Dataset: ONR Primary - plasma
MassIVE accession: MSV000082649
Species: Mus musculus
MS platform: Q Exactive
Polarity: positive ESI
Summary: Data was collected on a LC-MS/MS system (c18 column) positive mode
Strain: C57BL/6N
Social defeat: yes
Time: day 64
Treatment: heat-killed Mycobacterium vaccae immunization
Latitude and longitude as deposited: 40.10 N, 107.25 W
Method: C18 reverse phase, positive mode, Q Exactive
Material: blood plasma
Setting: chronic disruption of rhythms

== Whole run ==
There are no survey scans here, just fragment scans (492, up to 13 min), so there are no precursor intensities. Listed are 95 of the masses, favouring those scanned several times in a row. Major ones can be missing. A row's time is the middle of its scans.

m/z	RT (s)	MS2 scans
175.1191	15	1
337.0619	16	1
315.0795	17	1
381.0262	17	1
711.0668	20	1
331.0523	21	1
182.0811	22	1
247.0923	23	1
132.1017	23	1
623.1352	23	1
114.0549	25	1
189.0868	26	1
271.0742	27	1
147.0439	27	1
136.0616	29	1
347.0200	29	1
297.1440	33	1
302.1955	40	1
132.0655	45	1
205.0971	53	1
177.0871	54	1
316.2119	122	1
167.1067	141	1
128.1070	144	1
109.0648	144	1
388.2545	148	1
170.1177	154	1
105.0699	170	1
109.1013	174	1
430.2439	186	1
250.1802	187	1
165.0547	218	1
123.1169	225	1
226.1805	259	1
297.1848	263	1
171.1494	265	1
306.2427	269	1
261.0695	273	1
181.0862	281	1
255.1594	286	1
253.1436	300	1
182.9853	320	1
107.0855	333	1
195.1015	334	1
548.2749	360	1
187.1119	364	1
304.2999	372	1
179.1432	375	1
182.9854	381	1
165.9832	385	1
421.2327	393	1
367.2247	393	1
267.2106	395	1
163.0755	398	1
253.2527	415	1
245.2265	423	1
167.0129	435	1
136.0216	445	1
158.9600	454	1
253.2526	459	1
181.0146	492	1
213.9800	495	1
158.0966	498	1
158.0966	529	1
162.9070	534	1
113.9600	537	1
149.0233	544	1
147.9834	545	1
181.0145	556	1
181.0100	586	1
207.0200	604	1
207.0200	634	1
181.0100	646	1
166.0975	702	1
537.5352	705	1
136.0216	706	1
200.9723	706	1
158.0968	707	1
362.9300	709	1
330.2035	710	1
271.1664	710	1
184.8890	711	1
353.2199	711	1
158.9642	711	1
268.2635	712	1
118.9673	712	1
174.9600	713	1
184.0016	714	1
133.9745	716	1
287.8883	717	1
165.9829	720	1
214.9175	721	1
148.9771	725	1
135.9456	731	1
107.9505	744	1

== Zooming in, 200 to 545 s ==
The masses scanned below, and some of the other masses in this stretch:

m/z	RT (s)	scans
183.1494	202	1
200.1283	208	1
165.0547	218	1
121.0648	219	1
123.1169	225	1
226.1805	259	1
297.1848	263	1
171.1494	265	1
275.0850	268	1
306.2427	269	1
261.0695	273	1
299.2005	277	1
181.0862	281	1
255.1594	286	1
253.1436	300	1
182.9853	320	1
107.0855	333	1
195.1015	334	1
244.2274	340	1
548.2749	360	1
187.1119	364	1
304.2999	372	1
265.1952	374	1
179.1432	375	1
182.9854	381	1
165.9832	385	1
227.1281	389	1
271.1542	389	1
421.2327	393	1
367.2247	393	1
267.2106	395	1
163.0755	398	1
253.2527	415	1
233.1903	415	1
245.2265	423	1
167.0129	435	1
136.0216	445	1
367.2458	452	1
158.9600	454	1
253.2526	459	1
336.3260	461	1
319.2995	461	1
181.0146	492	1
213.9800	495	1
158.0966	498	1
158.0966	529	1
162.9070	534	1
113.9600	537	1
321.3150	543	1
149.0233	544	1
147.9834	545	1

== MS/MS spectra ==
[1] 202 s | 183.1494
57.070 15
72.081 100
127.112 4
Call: Ion C10H19N2O+, likely [M+H]+ of C10H18N2O; structure open.
Peaks:
- 57.070 C4H9+
- 72.081 C4H10N+
- 127.112 C8H15O+

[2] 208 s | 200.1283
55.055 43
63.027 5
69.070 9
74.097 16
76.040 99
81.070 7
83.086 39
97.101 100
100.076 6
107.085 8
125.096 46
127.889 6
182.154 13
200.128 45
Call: Level 3: related to *N=CC(=O)O with * = one 8:1 acyl chain, with +H2 (+2.0157 Da). So [M+H]+ of C10H17NO3. The scaffold is a hypothesis.
Peaks:
- 55.055 C4H7+
- 69.070 C5H9+
- 76.040 C2H6NO2+
- 81.070 C6H9+
- 83.086 C6H11+
- 97.101 C7H13+
- 107.085 C8H11+
- 125.096 C8H13O+
- 200.128 C10H18NO3+ precursor

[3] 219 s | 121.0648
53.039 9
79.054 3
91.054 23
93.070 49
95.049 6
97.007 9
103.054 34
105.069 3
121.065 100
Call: Ion formula C8H9O+; adduct and structure open. Likely class: Benzene and substituted derivatives.
Peaks:
- 53.039 C4H5+
- 79.054 C6H7+
- 91.054 C7H7+
- 93.070 C7H9+
- 95.049 C6H7O+
- 103.054 C8H7+
- 121.065 C8H9O+ precursor

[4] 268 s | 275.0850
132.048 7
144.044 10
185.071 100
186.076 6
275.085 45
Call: Ion C14H15N2O2S+; neutral C14H14N2O2S, RDBE 9; structure open.
Peaks:
- 132.048 C5H10NOS+
- 144.044 C9H6NO+
- 185.071 C11H9N2O+
- 275.085 C14H15N2O2S+ precursor

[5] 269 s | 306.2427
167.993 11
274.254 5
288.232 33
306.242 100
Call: Ion formula C19H32NO2+; adduct and structure open.
Peaks:
- 288.232 C19H30NO+
- 306.242 C19H32NO2+ precursor

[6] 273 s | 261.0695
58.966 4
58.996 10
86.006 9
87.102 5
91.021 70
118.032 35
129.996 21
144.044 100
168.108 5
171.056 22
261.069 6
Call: Ion formula C13H13N2O2S+; adduct and structure open.
Peaks:
- 58.996 C2H3S+
- 86.006 C3H4NS+
- 91.021 C3H7OS+
- 118.032 C4H8NOS+
- 129.996 C4H4NO2S+
- 144.044 C9H6NO+
- 171.056 C10H7N2O+
- 261.069 C13H13N2O2S+ precursor

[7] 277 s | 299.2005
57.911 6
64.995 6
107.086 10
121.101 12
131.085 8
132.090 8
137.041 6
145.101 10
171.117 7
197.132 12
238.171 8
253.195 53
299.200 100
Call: Ion formula C20H27O2+; adduct and structure open.
Peaks:
- 107.086 C8H11+
- 121.101 C9H13+
- 131.085 C10H11+
- 145.101 C11H13+
- 171.117 C13H15+
- 197.132 C15H17+
- 238.171 C18H22+•
- 253.195 C19H25+
- 299.200 C20H27O2+ precursor

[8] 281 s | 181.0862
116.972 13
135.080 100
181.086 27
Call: Ion C10H13O3+, likely [M+H]+ of C10H12O3; structure open.
Peaks:
- 135.080 C9H11O+
- 181.086 C10H13O3+ precursor

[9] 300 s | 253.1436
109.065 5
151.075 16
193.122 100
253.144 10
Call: Ion C14H21O4+, likely [M+H]+ of C14H20O4; structure open.
Peaks:
- 109.065 C7H9O+
- 151.075 C9H11O2+
- 193.122 C12H17O2+
- 253.144 C14H21O4+ precursor

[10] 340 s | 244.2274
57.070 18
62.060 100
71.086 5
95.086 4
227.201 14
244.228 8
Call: [M+H]+, C14H29NO2, CCCCCCCCCCCC(=O)NCCO, N-lauroylethanolamine [level 2] Chain, branch and double-bond positions are not determined. (Organic nitrogen compounds / Organonitrogen compounds).
Peaks:
- 57.070 C4H9+
- 62.060 C2H8NO+
- 71.086 C5H11+
- 95.086 C7H11+
- 227.201 C14H27O2+
- 244.228 C14H30NO2+ precursor

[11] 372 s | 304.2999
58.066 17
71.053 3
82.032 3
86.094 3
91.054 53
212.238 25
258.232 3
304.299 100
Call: Ion formula C21H38N+; adduct and structure open. Likely class: Benzene and substituted derivatives.
Peaks:
- 58.066 C3H8N+
- 91.054 C7H7+
- 212.238 C14H30N+
- 304.299 C21H38N+ precursor

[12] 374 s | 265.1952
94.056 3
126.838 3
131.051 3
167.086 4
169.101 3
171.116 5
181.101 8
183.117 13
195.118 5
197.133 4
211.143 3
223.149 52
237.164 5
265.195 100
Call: Ion formula C20H25+; adduct and structure open.
Candidates for C20H28O2 [M+H-2H2O]+, with the chance of each:
- CC(C)c1ccc2c(c1)CC(O)C1C(C)(C=O)CCCC21C: 0.11
- C=C1C2CC(O)c3cc(C(C)C)ccc3C2(C)CCC1(C)O: 0.06
- CC(C)c1ccc2c(c1)CCC1C2(C)CCC(O)C1(C)C=O: 0.03
- something else: 0.80
Peaks:
- 167.086 C13H11+
- 169.101 C13H13+
- 171.116 C13H15+
- 181.101 C14H13+
- 183.117 C14H15+
- 197.133 C15H17+
- 223.149 C17H19+
- 237.164 C18H21+
- 265.195 C20H25+ precursor

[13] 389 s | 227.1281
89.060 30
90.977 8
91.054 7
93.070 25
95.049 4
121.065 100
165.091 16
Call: Ion formula C12H19O4+; adduct and structure open. Likely class: Phenol ethers.
Peaks:
- 89.060 C4H9O2+
- 91.054 C7H7+
- 93.070 C7H9+
- 95.049 C6H7O+
- 121.065 C8H9O+
- 165.091 C10H13O2+

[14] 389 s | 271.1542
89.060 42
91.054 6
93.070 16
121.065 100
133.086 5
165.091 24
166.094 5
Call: Ion formula C14H23O5+; adduct and structure open. Likely class: Phenol ethers.
Peaks:
- 89.060 C4H9O2+
- 91.054 C7H7+
- 93.070 C7H9+
- 121.065 C8H9O+
- 133.086 C6H13O3+
- 165.091 C10H13O2+

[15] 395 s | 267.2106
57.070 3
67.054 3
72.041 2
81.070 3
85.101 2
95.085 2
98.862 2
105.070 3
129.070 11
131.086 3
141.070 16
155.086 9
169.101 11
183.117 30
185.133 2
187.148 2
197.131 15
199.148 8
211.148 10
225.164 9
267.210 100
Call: Ion formula C20H27+; adduct and structure open.
Candidates for C20H28O [M+H-H2O]+, with the chance of each:
- Dehydroabietal, CC(C)c1ccc2c(c1)CCC1C(C)(C=O)CCCC21C: 0.22
- something else: 0.78
Peaks:
- 57.070 C4H9+
- 67.054 C5H7+
- 81.070 C6H9+
- 85.101 C6H13+
- 95.085 C7H11+
- 105.070 C8H9+
- 129.070 C10H9+
- 131.086 C10H11+
- 141.070 C11H9+
- 155.086 C12H11+
- 169.101 C13H13+
- 183.117 C14H15+
- 185.133 C14H17+
- 187.148 C14H19+
- 199.148 C15H19+
- 211.148 C16H19+
- 225.164 C17H21+
- 267.210 C20H27+ precursor

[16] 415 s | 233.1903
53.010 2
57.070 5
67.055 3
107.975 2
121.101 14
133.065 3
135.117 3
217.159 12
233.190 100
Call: Ion formula C16H25O+; adduct and structure open.
Peaks:
- 57.070 C4H9+
- 67.055 C5H7+
- 121.101 C9H13+
- 133.065 C9H9O+
- 135.117 C10H15+
- 217.159 C15H21O+
- 233.190 C16H25O+ precursor

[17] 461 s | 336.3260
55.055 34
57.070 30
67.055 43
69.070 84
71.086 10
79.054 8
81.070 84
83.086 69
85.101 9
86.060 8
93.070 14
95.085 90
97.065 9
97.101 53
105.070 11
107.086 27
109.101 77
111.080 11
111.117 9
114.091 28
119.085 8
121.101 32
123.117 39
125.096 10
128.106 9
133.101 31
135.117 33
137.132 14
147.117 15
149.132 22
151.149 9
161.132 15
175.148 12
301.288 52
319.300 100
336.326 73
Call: A weak lead: FA 22:2 amide, C22H41NO, [M+H]+.
Peaks:
- 55.055 C4H7+
- 57.070 C4H9+
- 67.055 C5H7+
- 69.070 C5H9+
- 71.086 C5H11+
- 79.054 C6H7+
- 81.070 C6H9+
- 83.086 C6H11+
- 85.101 C6H13+
- 86.060 C4H8NO+
- 93.070 C7H9+
- 95.085 C7H11+
- 97.065 C6H9O+
- 97.101 C7H13+
- 105.070 C8H9+
- 107.086 C8H11+
- 109.101 C8H13+
- 111.080 C7H11O+
- 111.117 C8H15+
- 114.091 C6H12NO+
- 119.085 C9H11+
- 121.101 C9H13+
- 123.117 C9H15+
- 125.096 C8H13O+
- 128.106 C7H14NO+
- 133.101 C10H13+
- 135.117 C10H15+
- 137.132 C10H17+
- 147.117 C11H15+
- 149.132 C11H17+
- 151.149 C11H19+
- 161.132 C12H17+
- 175.148 C13H19+
- 301.288 C22H37+
- 319.300 C22H39O+
- 336.326 C22H42NO+ precursor

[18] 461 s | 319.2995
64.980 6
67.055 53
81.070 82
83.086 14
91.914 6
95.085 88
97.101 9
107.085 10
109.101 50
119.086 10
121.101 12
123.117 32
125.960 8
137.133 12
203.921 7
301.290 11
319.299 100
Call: Elutes with scan 17, and together they fit one molecule, C22H41NO, as [M+H]+ there and [M+H-NH3]+ here. That would make the ion C22H39O+.
Peaks:
- 67.055 C5H7+
- 81.070 C6H9+
- 83.086 C6H11+
- 95.085 C7H11+
- 97.101 C7H13+
- 107.085 C8H11+
- 109.101 C8H13+
- 119.086 C9H11+
- 121.101 C9H13+
- 123.117 C9H15+
- 137.133 C10H17+
- 301.290 C22H37+
- 319.299 C22H39O+ precursor

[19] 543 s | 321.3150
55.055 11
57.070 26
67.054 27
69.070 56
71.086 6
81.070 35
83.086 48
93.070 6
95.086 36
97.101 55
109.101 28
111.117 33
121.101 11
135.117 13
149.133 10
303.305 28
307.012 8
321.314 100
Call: Ion formula C22H41O+; adduct and structure open. Likely class: Fatty Acyls.
Peaks:
- 55.055 C4H7+
- 57.070 C4H9+
- 67.054 C5H7+
- 69.070 C5H9+
- 71.086 C5H11+
- 81.070 C6H9+
- 83.086 C6H11+
- 93.070 C7H9+
- 95.086 C7H11+
- 97.101 C7H13+
- 109.101 C8H13+
- 111.117 C8H15+
- 121.101 C9H13+
- 135.117 C10H15+
- 149.133 C11H17+
- 303.305 C22H39+
- 321.314 C22H41O+ precursor

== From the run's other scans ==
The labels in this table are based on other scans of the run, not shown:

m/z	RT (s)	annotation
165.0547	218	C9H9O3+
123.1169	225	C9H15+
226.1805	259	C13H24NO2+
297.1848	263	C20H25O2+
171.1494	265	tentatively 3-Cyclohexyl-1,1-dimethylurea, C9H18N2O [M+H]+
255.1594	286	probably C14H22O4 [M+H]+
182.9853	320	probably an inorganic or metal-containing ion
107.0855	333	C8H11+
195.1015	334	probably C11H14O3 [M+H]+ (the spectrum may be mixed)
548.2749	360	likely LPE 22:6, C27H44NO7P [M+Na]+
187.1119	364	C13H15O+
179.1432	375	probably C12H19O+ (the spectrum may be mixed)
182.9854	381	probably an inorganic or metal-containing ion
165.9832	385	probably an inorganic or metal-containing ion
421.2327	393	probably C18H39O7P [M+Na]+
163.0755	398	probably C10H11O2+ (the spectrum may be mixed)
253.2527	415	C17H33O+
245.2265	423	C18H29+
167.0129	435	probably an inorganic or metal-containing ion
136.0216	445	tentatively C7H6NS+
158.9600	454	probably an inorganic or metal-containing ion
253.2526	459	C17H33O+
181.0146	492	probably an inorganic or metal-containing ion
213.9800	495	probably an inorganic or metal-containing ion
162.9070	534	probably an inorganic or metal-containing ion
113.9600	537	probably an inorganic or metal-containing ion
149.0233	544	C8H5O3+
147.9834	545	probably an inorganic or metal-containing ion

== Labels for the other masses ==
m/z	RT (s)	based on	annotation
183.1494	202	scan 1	probably C10H18N2O [M+H]+
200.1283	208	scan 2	probably C10H17NO3 [M+H]+
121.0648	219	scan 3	C8H9O+
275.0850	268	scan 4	C14H15N2O2S+
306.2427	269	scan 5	C19H32NO2+
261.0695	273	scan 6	C13H13N2O2S+
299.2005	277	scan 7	C20H27O2+
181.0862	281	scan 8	probably C10H12O3 [M+H]+
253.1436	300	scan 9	probably C14H20O4 [M+H]+
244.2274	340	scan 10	putatively N-lauroylethanolamine or an isomer, C14H29NO2 [M+H]+
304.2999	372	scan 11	C21H38N+
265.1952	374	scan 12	C20H25+
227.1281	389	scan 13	C12H19O4+
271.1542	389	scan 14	C14H23O5+
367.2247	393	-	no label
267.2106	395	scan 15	C20H27+
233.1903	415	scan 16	C16H25O+
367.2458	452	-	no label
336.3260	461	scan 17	tentatively FA 22:2 amide, C22H41NO [M+H]+, usually a lab contaminant
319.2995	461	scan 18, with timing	probably [M+H-NH3]+ of the molecule that gives 336.3260 (tentatively FA 22:2 amide), usually a lab contaminant
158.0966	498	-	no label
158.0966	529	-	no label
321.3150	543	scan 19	C22H41O+

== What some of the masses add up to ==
- At 461 s, 2 masses probably come from one molecule, tentatively FA 22:2 amide (C22H41NO), usually a lab contaminant: 336.3260 [M+H]+ and 319.2995 [M+H-NH3]+.